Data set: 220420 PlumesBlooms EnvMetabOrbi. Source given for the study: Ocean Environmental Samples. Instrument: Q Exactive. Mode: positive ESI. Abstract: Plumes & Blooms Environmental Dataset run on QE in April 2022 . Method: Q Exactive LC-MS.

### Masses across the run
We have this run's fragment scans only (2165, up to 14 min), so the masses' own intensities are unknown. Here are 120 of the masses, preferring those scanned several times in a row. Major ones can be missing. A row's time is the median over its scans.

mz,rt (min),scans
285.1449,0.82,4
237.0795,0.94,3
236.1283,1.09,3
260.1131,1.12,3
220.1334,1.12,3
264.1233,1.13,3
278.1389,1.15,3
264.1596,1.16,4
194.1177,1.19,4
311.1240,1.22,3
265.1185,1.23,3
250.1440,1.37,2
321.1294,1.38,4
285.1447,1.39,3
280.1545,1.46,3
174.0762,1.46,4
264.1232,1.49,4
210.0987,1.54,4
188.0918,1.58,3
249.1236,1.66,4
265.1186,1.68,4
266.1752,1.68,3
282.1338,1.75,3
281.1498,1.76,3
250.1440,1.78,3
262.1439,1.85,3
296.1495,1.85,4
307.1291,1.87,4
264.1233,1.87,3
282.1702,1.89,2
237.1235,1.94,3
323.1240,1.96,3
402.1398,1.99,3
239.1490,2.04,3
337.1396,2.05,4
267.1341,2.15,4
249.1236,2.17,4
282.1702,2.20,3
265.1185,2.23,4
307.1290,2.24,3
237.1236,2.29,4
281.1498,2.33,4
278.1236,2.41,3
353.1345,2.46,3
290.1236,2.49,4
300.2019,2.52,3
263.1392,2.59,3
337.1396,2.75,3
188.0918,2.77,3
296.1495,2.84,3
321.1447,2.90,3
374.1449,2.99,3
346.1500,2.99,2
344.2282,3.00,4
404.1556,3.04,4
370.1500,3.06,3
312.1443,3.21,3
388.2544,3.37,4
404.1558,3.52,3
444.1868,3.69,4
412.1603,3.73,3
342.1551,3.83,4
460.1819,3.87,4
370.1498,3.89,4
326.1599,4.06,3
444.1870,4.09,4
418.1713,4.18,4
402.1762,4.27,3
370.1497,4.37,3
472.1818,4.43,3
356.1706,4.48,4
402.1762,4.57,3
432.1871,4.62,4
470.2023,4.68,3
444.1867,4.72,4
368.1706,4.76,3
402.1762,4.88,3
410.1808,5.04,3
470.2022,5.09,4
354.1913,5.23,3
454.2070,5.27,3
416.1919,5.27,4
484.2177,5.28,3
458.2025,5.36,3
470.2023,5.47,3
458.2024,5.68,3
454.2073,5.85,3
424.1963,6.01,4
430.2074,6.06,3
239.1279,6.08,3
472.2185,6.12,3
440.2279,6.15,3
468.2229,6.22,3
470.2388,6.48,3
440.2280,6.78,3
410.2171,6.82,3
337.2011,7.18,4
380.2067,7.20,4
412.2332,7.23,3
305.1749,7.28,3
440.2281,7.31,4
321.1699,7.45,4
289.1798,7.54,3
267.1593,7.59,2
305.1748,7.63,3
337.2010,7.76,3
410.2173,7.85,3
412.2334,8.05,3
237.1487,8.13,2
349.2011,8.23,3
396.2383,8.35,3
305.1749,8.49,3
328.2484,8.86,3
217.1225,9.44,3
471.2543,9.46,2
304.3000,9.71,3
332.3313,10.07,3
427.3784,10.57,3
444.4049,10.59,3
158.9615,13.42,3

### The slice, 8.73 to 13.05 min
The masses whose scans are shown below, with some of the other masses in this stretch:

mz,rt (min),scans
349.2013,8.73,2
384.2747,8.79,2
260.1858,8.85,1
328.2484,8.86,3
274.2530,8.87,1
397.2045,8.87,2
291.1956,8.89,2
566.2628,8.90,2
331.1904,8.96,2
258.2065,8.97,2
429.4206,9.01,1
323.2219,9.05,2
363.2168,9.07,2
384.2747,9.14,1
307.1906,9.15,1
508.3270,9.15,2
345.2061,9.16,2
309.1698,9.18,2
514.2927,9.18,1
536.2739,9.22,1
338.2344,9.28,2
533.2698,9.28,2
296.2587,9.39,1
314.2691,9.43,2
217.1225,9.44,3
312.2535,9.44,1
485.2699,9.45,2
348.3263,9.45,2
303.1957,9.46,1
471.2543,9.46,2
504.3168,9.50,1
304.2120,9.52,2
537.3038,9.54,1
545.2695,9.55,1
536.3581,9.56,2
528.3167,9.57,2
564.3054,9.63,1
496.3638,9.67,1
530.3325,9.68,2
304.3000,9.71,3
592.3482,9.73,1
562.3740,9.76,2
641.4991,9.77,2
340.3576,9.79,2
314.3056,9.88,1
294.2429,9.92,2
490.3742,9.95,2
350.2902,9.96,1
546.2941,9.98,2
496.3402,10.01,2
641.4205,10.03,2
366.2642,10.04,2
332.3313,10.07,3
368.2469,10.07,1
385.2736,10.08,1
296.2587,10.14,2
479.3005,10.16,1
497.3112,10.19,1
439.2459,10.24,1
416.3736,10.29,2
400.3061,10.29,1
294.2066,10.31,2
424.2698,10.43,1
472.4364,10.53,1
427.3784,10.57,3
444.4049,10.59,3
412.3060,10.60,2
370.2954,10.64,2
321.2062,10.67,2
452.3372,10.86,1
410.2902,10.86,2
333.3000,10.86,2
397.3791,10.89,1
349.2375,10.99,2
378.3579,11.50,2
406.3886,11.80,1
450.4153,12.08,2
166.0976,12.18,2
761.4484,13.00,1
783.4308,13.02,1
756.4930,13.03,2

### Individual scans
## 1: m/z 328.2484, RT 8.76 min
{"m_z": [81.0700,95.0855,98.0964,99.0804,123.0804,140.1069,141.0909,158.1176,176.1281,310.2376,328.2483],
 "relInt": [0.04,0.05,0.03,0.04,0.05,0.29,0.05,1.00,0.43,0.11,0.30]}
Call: [M+H]+ of C18H33NO4; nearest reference CC(C)CC1NC(=O)CCCCCCCC(C)OC(=O)CC1O, or a close isomer.
Assigned peaks:
123.0804 C8H11O+
140.1069 C8H14NO+ loss of C10H20O3
158.1176 C8H16NO2+ loss of C10H18O2
176.1281 C8H18NO3+ loss of C10H16O
310.2376 C18H32NO3+ loss of H2O
328.2483 precursor

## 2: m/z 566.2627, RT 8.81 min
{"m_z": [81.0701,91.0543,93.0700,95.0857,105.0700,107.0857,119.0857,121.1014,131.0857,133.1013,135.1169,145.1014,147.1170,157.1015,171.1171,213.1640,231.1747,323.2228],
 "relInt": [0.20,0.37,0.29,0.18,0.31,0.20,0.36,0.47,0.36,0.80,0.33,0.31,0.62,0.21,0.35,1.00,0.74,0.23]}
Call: Tentatively the lipid SQMG 16:4 (C25H40O11S, [M+NH4]+). Confidence 0.56.
Assigned peaks:
81.0701 C6H9+
91.0543 C7H7+
93.0700 C7H9+
95.0857 C7H11+
105.0700 C8H9+
107.0857 C8H11+
119.0857 C9H11+
121.1014 C9H13+
131.0857 C10H11+
133.1013 C10H13+
135.1169 C10H15+
145.1014 C11H13+
147.1170 C11H15+
157.1015 C12H13+
171.1171 C13H15+
213.1640 C16H21+
231.1747 C16H23O+
323.2228 C19H31O4+

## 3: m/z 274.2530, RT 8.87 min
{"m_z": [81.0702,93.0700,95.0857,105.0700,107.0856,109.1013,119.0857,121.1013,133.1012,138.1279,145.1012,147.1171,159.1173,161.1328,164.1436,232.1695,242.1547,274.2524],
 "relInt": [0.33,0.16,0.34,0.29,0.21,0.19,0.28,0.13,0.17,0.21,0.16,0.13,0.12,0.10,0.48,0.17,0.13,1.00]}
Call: Likely formula C19H31N ([M+H]+, ion C19H32N+). Confidence 0.75.
Assigned peaks:
81.0702 C6H9+ loss of C13H23N
93.0700 C7H9+ loss of C12H23N
95.0857 C7H11+ loss of C12H21N
105.0700 C8H9+ loss of C11H23N
107.0856 C8H11+ loss of C11H21N
109.1013 C8H13+ loss of C11H19N
119.0857 C9H11+ loss of C10H21N
121.1013 C9H13+ loss of C10H19N
133.1012 C10H13+ loss of C9H19N
138.1279 C9H16N+ loss of C10H16
145.1012 C11H13+ loss of C8H19N
147.1171 C11H15+ loss of C8H17N
159.1173 C12H15+ loss of C7H17N
161.1328 C12H17+ loss of C7H15N
164.1436 C11H18N+ loss of C8H14
274.2524 precursor

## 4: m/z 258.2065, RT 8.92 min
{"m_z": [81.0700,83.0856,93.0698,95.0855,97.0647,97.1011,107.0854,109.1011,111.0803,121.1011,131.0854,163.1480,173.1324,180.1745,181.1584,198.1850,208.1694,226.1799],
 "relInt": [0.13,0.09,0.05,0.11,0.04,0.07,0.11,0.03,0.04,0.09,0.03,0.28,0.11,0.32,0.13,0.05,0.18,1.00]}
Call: The ion is C14H28NO3+. Confidence 1.00.
Assigned peaks:
81.0700 C6H9+ loss of C8H19NO3
83.0856 C6H11+ loss of C8H17NO3
93.0698 C7H9+
95.0855 C7H11+ loss of C7H17NO3
97.1011 C7H13+ loss of C7H15NO3
107.0854 C8H11+
121.1011 C9H13+
163.1480 C12H19+
173.1324 C13H17+
180.1745 C12H22N+ loss of C2H6O3
181.1584 C12H21O+ loss of C2H7NO2
198.1850 C12H24NO+ loss of C2H4O2
208.1694 C13H22NO+
226.1799 C13H24NO2+ loss of CH4O

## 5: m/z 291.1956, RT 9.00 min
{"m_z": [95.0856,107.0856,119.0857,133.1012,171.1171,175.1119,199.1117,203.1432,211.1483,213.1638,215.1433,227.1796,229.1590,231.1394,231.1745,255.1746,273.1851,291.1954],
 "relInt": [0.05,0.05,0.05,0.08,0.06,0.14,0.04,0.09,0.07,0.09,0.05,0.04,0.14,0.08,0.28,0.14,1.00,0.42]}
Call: Likely formula C18H26O3 ([M+H]+, ion C18H27O3+). Confidence 0.97.
Assigned peaks:
95.0856 C7H11+ loss of C11H16O3
107.0856 C8H11+ loss of C10H16O3
119.0857 C9H11+ loss of C9H16O3
133.1012 C10H13+ loss of C8H14O3
171.1171 C13H15+ loss of C5H12O3
175.1119 C12H15O+ loss of C6H12O2
203.1432 C14H19O+ loss of C4H8O2
211.1483 C16H19+
213.1638 C16H21+ loss of C2H6O3
215.1433 C15H19O+ loss of C3H8O2
227.1796 C17H23+ loss of CH2O2 + H2O
229.1590 C16H21O+ loss of C2H6O2
231.1745 C16H23O+ loss of C2H4O2
255.1746 C18H23O+ loss of 2 H2O
273.1851 C18H25O2+ loss of H2O
291.1954 precursor

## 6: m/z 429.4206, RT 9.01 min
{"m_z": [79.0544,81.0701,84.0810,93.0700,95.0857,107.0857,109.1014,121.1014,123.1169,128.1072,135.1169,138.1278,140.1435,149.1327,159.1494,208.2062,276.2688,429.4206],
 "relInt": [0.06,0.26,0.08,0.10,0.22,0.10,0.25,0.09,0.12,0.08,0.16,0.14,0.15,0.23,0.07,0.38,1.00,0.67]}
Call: [M+H]+ of C29H52N2; a weak lead is CC(C)=CCNCCCCN(CC=C(C)C)CC1C(C)=CCC2C(C)(C)CCCC12C or something close to it. Confidence 0.51.
Assigned peaks:
79.0544 C6H7+
81.0701 C6H9+
84.0810 C5H10N+
93.0700 C7H9+
95.0857 C7H11+
107.0857 C8H11+
109.1014 C8H13+
121.1014 C9H13+
123.1169 C9H15+
135.1169 C10H15+
138.1278 C9H16N+
140.1435 C9H18N+
149.1327 C11H17+
208.2062 C14H26N+
276.2688 C19H34N+ loss of C10H19N
429.4206 precursor
Candidates for C29H52N2 [M+H]+, with the chance of each:
CC(C)=CCNCCCCN(CC=C(C)C)CC1C(C)=CCC2C(C)(C)CCCC12C, p=0.19
CC(C)=CCCC(C)=CCCC(C)=CCNCCCCNCC=C(C)CCC=C(C)C (in silico), p=0.10
other, p=0.71

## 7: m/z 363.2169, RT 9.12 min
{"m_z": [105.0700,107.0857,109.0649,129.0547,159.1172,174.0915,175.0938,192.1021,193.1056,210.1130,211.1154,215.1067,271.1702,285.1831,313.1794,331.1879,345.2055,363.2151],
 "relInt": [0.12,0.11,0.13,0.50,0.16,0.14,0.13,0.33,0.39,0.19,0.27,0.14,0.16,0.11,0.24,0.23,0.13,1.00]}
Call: The ion is C21H31O5+. Confidence 0.91.
Assigned peaks:
105.0700 C8H9+
107.0857 C8H11+
109.0649 C7H9O+
129.0547 C6H9O3+
159.1172 C12H15+
215.1067 C14H15O2+ loss of C7H16O3
271.1702 C18H23O2+ loss of C3H8O3
313.1794 C20H25O3+
345.2055 C21H29O4+ loss of H2O
363.2151 precursor

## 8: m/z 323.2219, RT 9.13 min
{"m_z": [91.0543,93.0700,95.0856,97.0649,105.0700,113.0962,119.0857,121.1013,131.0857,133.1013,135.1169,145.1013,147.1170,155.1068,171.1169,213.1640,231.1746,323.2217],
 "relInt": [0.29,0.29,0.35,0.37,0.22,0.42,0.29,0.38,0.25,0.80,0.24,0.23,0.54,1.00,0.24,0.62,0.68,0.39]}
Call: The ion is C19H31O4+. Confidence 1.00.
Assigned peaks:
91.0543 C7H7+
93.0700 C7H9+
95.0856 C7H11+
97.0649 C6H9O+
105.0700 C8H9+
113.0962 C7H13O+
119.0857 C9H11+
121.1013 C9H13+
131.0857 C10H11+ loss of C9H20O4
133.1013 C10H13+ loss of C9H18O4
135.1169 C10H15+ loss of C9H16O4
145.1013 C11H13+ loss of C8H18O4
147.1170 C11H15+ loss of C8H16O4
155.1068 C9H15O2+ loss of C10H16O2
171.1169 C13H15+
213.1640 C16H21+
231.1746 C16H23O+ loss of C3H8O3
323.2217 precursor

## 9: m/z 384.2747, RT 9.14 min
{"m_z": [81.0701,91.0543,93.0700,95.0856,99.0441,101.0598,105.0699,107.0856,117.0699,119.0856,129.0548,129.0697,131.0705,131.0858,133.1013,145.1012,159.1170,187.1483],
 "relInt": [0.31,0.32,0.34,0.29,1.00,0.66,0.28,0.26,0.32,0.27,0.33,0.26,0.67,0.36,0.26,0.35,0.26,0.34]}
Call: The ion is C21H38NO5+. Confidence 0.99.
Assigned peaks:
81.0701 C6H9+
91.0543 C7H7+
93.0700 C7H9+
95.0856 C7H11+
99.0441 C5H7O2+
101.0598 C5H9O2+
105.0699 C8H9+
107.0856 C8H11+
117.0699 C9H9+
119.0856 C9H11+
129.0548 C6H9O3+
129.0697 C10H9+
131.0705 C6H11O3+
131.0858 C10H11+
133.1013 C10H13+
145.1012 C11H13+
159.1170 C12H15+
187.1483 C14H19+

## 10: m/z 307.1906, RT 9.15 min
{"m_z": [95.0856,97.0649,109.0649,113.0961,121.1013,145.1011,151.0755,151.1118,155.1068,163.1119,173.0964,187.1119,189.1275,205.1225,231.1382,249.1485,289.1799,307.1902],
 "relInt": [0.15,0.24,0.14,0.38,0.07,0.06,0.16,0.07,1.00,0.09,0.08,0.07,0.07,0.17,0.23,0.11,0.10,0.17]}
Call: The ion is C18H27O4+. Confidence 1.00.
Assigned peaks:
95.0856 C7H11+
97.0649 C6H9O+
109.0649 C7H9O+ loss of C11H18O3
113.0961 C7H13O+ loss of C11H14O3
121.1013 C9H13+ loss of C9H14O4
145.1011 C11H13+ loss of C7H14O4
151.0755 C9H11O2+ loss of C9H16O2
151.1118 C10H15O+ loss of C8H12O3
155.1068 C9H15O2+ loss of C9H12O2
163.1119 C11H15O+ loss of C7H12O3
173.0964 C12H13O+ loss of C6H14O3
187.1119 C13H15O+ loss of C5H12O3
189.1275 C13H17O+ loss of C5H10O3
205.1225 C13H17O2+ loss of C5H10O2
231.1382 C15H19O2+ loss of C3H8O2
249.1485 C15H21O3+ loss of C3H6O
289.1799 C18H25O3+ loss of H2O
307.1902 precursor

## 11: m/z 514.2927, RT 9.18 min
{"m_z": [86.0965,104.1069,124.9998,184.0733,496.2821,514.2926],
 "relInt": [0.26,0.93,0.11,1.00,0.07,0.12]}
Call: [M+H]+ of LPC 18:5, C26H44NO7P (rule-based lipid annotation).
Assigned peaks:
86.0965 C5H12N+
104.1069 C5H14NO+
124.9998 C2H6O4P+
184.0733 C5H15NO4P+
496.2821 C26H43NO6P+ loss of H2O
514.2926 precursor

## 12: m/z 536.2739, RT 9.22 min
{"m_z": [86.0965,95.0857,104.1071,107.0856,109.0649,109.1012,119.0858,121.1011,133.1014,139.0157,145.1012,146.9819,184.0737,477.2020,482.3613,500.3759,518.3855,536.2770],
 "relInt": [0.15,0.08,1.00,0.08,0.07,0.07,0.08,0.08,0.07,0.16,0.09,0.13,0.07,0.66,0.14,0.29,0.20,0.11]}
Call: Comes out with scan 11, and together they fit one molecule, C26H44NO7P, as [M+H]+ there and [M+Na]+ here. From this scan alone: By mass alone: 145.1012 C11H13+, 133.1014 C10H13+, 121.1011 C9H13+, 119.0858 C9H11+, 109.1012 C8H13+, 109.0649 C7H9O+, 107.0856 C8H11+, 104.1071 C5H14NO+, 95.0857 C7H11+, 86.0965 C5H12N+.

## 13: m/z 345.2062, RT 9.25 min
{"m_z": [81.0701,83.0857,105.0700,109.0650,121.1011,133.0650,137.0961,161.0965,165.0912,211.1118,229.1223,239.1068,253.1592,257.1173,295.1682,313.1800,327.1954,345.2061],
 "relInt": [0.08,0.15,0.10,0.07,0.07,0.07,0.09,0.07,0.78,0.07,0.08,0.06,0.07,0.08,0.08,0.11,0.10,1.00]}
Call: The ion is C21H29O4+. Confidence 1.00.
Assigned peaks:
81.0701 C6H9+
83.0857 C6H11+
105.0700 C8H9+
109.0650 C7H9O+
121.1011 C9H13+
133.0650 C9H9O+
137.0961 C9H13O+
161.0965 C11H13O+ loss of C10H16O3
165.0912 C10H13O2+ loss of C11H16O2
211.1118 C15H15O+ loss of C6H14O3
229.1223 C15H17O2+ loss of C6H12O2
253.1592 C18H21O+ loss of C3H8O3
257.1173 C16H17O3+ loss of C5H12O
313.1800 C20H25O3+ loss of CH4O
327.1954 C21H27O3+ loss of H2O
345.2061 precursor

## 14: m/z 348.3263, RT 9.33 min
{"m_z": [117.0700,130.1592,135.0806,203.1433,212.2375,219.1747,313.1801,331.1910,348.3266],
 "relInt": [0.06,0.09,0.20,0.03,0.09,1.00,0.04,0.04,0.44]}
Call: The ion is C23H42NO+. Confidence 0.97.
Assigned peaks:
117.0700 C9H9+
130.1592 C8H20N+
135.0806 C9H11O+
212.2375 C14H30N+ loss of C9H12O
219.1747 C15H23O+ loss of C8H19N
348.3266 precursor

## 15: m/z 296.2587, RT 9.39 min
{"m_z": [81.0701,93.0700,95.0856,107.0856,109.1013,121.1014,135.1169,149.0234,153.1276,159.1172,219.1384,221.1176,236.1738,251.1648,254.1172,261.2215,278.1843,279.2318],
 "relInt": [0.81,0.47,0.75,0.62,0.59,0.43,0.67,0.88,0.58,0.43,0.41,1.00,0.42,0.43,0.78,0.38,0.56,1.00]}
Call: The ion is C18H34NO2+. Confidence 0.92.
Assigned peaks:
81.0701 C6H9+
93.0700 C7H9+
95.0856 C7H11+
107.0856 C8H11+ loss of C10H23NO2
109.1013 C8H13+ loss of C10H21NO2
121.1014 C9H13+ loss of C9H21NO2
135.1169 C10H15+ loss of C8H19NO2
153.1276 C10H17O+ loss of C8H17NO
159.1172 C12H15+
261.2215 C18H29O+ loss of H2O + NH3
279.2318 C18H31O2+ loss of NH3

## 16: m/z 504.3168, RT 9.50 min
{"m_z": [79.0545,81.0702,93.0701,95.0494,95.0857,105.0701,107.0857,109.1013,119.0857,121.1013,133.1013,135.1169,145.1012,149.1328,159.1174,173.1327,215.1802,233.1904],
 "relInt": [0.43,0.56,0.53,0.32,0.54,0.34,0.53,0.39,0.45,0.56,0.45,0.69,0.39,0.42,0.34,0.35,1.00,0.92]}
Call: Likely formula C25H42O9 ([M+NH4]+, ion C25H46NO9+). Confidence 0.90.
Assigned peaks:
79.0545 C6H7+
81.0702 C6H9+
93.0701 C7H9+
95.0494 C6H7O+
95.0857 C7H11+
105.0701 C8H9+
107.0857 C8H11+
109.1013 C8H13+
119.0857 C9H11+
121.1013 C9H13+
133.1013 C10H13+
135.1169 C10H15+
145.1012 C11H13+
149.1328 C11H17+
159.1174 C12H15+
173.1327 C13H17+
215.1802 C16H23+
233.1904 C16H25O+

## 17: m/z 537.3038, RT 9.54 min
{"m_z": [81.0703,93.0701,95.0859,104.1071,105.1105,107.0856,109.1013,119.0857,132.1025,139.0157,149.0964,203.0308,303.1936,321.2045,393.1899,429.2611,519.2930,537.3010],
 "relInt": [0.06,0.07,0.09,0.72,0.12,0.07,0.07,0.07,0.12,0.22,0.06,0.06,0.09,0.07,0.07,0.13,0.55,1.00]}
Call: Likely formula C27H46O9 ([M+Na]+, ion C27H46NaO9+). Confidence 0.93.
Assigned peaks:
81.0703 C6H9+
93.0701 C7H9+
95.0859 C7H11+
107.0856 C8H11+
109.1013 C8H13+
119.0857 C9H11+
149.0964 C10H13O+
203.0308 C9H8NaO4+
303.1936 C17H28NaO3+
321.2045 C17H30NaO4+
393.1899 C19H30NaO7+ loss of C8H16O2
429.2611 C24H38NaO5+ loss of C3H8O4
519.2930 C27H44NaO8+ loss of H2O
537.3010 precursor

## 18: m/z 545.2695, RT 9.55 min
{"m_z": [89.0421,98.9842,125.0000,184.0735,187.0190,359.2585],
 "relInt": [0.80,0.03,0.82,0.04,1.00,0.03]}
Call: Formula candidates: C27H46O7PS+ 0.08.

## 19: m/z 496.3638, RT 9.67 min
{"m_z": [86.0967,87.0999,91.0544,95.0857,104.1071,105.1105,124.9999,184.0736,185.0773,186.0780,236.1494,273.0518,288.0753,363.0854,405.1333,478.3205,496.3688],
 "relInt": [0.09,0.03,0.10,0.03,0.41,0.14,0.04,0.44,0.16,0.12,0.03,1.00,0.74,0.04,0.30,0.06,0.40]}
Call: By mass alone: 104.1071 C5H14NO+, 91.0544 C7H7+, 86.0967 C5H12N+.

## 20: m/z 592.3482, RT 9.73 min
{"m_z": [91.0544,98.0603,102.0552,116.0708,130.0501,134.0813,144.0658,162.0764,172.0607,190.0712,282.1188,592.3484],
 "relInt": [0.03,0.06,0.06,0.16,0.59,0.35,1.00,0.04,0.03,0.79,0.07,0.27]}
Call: Tentative composition C32H50NO9+. A better scan would help confirm this. Confidence 0.74.
Assigned peaks:
98.0603 C5H8NO+
102.0552 C4H8NO2+
116.0708 C5H10NO2+
130.0501 C5H8NO3+
134.0813 C5H12NO3+
144.0658 C6H10NO3+
162.0764 C6H12NO4+
190.0712 C7H12NO5+
282.1188 C10H20NO8+
592.3484 precursor

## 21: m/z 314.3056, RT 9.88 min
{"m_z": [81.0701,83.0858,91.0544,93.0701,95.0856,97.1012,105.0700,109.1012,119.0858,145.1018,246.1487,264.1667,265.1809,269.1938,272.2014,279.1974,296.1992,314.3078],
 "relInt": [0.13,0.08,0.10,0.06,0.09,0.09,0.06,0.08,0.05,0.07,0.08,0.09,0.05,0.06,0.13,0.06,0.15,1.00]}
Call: By mass alone: 109.1012 C8H13+, 105.0700 C8H9+, 97.1012 C7H13+, 95.0856 C7H11+, 93.0701 C7H9+, 91.0544 C7H7+, 83.0858 C6H11+, 81.0701 C6H9+.

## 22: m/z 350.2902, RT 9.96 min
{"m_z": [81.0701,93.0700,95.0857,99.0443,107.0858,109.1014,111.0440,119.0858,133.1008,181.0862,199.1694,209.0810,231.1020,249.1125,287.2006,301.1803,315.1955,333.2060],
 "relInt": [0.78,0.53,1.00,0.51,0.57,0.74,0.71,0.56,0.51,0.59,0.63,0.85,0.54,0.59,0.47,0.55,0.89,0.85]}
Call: Tentative composition C18H40NO5+. The call may need more than this one scan. Confidence 0.72.
Assigned peaks:
81.0701 C6H9+
93.0700 C7H9+
95.0857 C7H11+
99.0443 C5H7O2+
107.0858 C8H11+
109.1014 C8H13+
111.0440 C6H7O2+
119.0858 C9H11+
133.1008 C10H13+

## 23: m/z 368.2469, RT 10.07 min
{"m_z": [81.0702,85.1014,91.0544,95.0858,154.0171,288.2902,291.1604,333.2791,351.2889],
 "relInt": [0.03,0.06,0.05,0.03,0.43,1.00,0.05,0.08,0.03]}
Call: Likely formula C17H37NO5S ([M+H]+, ion C17H38NO5S+). Confidence 0.87.
Assigned peaks:
85.1014 C6H13+
91.0544 C7H7+
154.0171 C3H8NO4S+
288.2902 C17H38NO2+ loss of SO3

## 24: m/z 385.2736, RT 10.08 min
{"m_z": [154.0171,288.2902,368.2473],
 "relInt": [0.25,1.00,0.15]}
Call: Appears at about the same time as scan 23, and the two masses fit one molecule, C17H37NO5S, as [M+H]+ there and [M+NH4]+ here. The ion is then C17H41N2O5S+.
Assigned peaks:
154.0171 C3H8NO4S+
288.2902 C17H38NO2+ loss of H3NO3S
368.2473 C17H38NO5S+ loss of NH3

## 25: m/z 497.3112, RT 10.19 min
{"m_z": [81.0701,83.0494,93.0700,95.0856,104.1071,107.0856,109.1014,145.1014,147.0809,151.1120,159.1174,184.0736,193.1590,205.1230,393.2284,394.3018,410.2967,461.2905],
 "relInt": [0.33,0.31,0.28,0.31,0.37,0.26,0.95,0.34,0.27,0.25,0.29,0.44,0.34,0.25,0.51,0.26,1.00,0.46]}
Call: Mass differences fit 2 H2O to 461.2905. By mass alone: 159.1174 C12H15+, 151.1120 C10H15O+, 145.1014 C11H13+, 109.1014 C8H13+, 107.0856 C8H11+, 104.1071 C5H14NO+, 95.0856 C7H11+, 93.0700 C7H9+, 83.0494 C5H7O+, 81.0701 C6H9+.

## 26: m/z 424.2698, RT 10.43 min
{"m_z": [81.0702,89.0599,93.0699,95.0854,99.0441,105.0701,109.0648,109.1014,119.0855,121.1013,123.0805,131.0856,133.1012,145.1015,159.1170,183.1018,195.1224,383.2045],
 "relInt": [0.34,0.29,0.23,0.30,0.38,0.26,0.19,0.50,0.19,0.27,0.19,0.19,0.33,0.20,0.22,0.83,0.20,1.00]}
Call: Likely formula C23H34O6 ([M+NH4]+, ion C23H38NO6+). Confidence 0.92.
Assigned peaks:
81.0702 C6H9+
93.0699 C7H9+
95.0854 C7H11+
99.0441 C5H7O2+
105.0701 C8H9+
109.0648 C7H9O+
109.1014 C8H13+
119.0855 C9H11+
121.1013 C9H13+
123.0805 C8H11O+
131.0856 C10H11+
133.1012 C10H13+
145.1015 C11H13+
159.1170 C12H15+
183.1018 C10H15O3+
195.1224 C8H19O5+

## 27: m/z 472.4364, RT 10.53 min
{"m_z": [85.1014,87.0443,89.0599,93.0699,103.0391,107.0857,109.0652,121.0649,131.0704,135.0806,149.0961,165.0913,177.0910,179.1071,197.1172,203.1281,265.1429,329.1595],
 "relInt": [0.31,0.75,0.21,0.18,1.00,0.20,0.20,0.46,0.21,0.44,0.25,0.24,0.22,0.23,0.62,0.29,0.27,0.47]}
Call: Tentative composition C28H58NO4+. Confidence 0.53.
Assigned peaks:
85.1014 C6H13+
87.0443 C4H7O2+
93.0699 C7H9+
103.0391 C4H7O3+
107.0857 C8H11+
109.0652 C7H9O+
121.0649 C8H9O+
131.0704 C6H11O3+
135.0806 C9H11O+
149.0961 C10H13O+
165.0913 C10H13O2+
179.1071 C11H15O2+
197.1172 C11H17O3+
203.1281 C10H19O4+

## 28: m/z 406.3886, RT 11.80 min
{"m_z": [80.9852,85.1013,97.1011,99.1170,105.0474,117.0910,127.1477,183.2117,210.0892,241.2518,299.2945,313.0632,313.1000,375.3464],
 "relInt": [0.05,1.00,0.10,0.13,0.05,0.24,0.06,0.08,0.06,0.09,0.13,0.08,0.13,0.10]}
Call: Tentative composition C23H52NO4+. Confidence 0.64.
Assigned peaks:
85.1013 C6H13+
97.1011 C7H13+
99.1170 C7H15+
117.0910 C6H13O2+
127.1477 C9H19+
183.2117 C13H27+
375.3464 C22H47O4+ loss of CH5N
Candidates for C23H48O4 [M+NH4]+, with the chance of each:
CCCCCCCCCCCCCOCC(C)OCC(C)OCC(C)OC (in silico), p=0.15
other, p=0.85

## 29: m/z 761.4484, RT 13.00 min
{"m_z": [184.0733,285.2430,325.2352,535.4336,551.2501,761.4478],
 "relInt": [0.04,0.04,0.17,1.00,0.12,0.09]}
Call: Probably SQDG 28:0, C37H70O12S, as [M+Na]+. Confidence 0.73.
Assigned peaks:
325.2352 C17H34NaO4+
535.4336 C31H60NaO5+
551.2501 C23H44NaO11S+
761.4478 precursor

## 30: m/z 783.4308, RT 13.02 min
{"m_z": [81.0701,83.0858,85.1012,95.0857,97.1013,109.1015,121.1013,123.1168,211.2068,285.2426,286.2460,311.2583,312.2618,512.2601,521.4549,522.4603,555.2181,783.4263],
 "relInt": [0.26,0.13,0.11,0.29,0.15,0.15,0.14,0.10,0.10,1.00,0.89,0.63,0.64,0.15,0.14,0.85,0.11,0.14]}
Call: Appears at about the same time as scan 29, and together they fit one molecule, C37H70O12S, as [M+Na]+ there and [M+2Na-H]+ here. Without that clue: By mass alone: 123.1168 C9H15+, 121.1013 C9H13+, 109.1015 C8H13+, 97.1013 C7H13+, 95.0857 C7H11+, 85.1012 C6H13+, 83.0858 C6H11+, 81.0701 C6H9+.

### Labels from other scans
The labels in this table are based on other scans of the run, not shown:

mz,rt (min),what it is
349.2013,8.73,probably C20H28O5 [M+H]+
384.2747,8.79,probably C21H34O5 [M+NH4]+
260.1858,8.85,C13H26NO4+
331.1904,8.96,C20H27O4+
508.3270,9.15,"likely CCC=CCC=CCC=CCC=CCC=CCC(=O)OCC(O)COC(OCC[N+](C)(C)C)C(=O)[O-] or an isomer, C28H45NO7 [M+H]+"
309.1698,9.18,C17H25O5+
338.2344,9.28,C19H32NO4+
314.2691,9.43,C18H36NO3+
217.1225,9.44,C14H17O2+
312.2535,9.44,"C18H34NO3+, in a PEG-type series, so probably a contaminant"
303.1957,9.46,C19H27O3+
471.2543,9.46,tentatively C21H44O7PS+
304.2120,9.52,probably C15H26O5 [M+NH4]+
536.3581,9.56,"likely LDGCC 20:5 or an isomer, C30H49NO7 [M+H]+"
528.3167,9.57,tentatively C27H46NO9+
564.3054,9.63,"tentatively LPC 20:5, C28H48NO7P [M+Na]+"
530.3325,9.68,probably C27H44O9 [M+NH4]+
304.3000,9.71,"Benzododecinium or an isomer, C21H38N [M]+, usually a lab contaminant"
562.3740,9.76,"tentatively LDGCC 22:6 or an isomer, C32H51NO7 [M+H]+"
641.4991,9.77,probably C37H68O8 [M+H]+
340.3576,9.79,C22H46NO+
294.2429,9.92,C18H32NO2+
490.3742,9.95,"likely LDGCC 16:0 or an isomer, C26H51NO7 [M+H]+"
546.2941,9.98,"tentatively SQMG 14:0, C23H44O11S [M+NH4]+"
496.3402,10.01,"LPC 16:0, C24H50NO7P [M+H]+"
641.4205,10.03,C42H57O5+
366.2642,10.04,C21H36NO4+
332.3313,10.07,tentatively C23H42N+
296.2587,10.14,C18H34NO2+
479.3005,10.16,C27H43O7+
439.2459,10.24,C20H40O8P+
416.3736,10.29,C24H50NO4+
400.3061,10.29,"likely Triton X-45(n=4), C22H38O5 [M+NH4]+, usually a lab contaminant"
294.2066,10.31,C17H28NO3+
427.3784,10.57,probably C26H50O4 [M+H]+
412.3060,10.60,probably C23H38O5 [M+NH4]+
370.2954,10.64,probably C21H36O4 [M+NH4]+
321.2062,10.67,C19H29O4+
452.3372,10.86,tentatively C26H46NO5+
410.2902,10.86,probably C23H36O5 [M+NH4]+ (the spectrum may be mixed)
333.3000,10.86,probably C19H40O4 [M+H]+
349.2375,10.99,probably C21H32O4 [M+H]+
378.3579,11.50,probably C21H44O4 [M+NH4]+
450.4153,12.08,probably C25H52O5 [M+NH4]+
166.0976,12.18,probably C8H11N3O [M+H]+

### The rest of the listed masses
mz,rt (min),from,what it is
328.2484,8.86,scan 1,"tentatively CC(C)CC1NC(=O)CCCCCCCC(C)OC(=O)CC1O or an isomer, C18H33NO4 [M+H]+"
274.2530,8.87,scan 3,probably C19H31N [M+H]+
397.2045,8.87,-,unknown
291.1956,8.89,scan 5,probably C18H26O3 [M+H]+
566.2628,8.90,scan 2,"tentatively SQMG 16:4, C25H40O11S [M+NH4]+"
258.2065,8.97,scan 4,C14H28NO3+
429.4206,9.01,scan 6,"tentatively CC(C)=CCNCCCCN(CC=C(C)C)CC1C(C)=CCC2C(C)(C)CCCC12C or an isomer, C29H52N2 [M+H]+"
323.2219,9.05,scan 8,C19H31O4+
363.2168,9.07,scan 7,C21H31O5+
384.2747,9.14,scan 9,C21H38NO5+
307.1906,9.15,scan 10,C18H27O4+
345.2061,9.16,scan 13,C21H29O4+
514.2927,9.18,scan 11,"LPC 18:5, C26H44NO7P [M+H]+"
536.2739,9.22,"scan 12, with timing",probably [M+Na]+ of the molecule that gives 514.2927 (LPC 18:5)
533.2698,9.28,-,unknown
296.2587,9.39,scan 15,C18H34NO2+
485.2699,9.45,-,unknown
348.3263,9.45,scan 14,C23H42NO+
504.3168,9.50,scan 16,probably C25H42O9 [M+NH4]+
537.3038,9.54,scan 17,probably C27H46O9 [M+Na]+
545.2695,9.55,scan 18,unknown
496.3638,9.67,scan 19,unknown
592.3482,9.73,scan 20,tentatively C32H50NO9+
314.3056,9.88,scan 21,unknown
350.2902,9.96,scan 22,tentatively C18H40NO5+
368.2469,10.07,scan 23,probably C17H37NO5S [M+H]+
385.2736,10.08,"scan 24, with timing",probably [M+NH4]+ of the molecule that gives 368.2469 (C17H37NO5S)
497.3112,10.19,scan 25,unknown
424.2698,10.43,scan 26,probably C23H34O6 [M+NH4]+
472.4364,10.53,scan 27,tentatively C28H58NO4+
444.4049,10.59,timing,probably [M+NH4]+ of the molecule that gives 427.3784 (C26H50O4)
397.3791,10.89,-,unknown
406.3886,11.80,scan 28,tentatively C23H52NO4+
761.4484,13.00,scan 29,"likely SQDG 28:0, C37H70O12S [M+Na]+"
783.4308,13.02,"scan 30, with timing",probably [M+2Na-H]+ of the molecule that gives 761.4484 (likely SQDG 28:0)
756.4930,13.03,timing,probably [M+NH4]+ of the molecule that gives 761.4484 (likely SQDG 28:0)

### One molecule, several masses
- At 9.18 min, 2 masses probably come from one molecule, LPC 18:5 (C26H44NO7P): 514.2927 [M+H]+ and 536.2739 [M+Na]+.
- At 10.07 min, 2 masses probably come from one molecule, C17H37NO5S: 368.2469 [M+H]+ and 385.2736 [M+NH4]+.
- At 10.57 min, 2 masses probably come from one molecule, C26H50O4: 427.3784 [M+H]+ and 444.4049 [M+NH4]+.
- At 13.00 min, 3 masses probably come from one molecule, likely SQDG 28:0 (C37H70O12S): 761.4484 [M+Na]+, 756.4930 [M+NH4]+ and 783.4308 [M+2Na-H]+.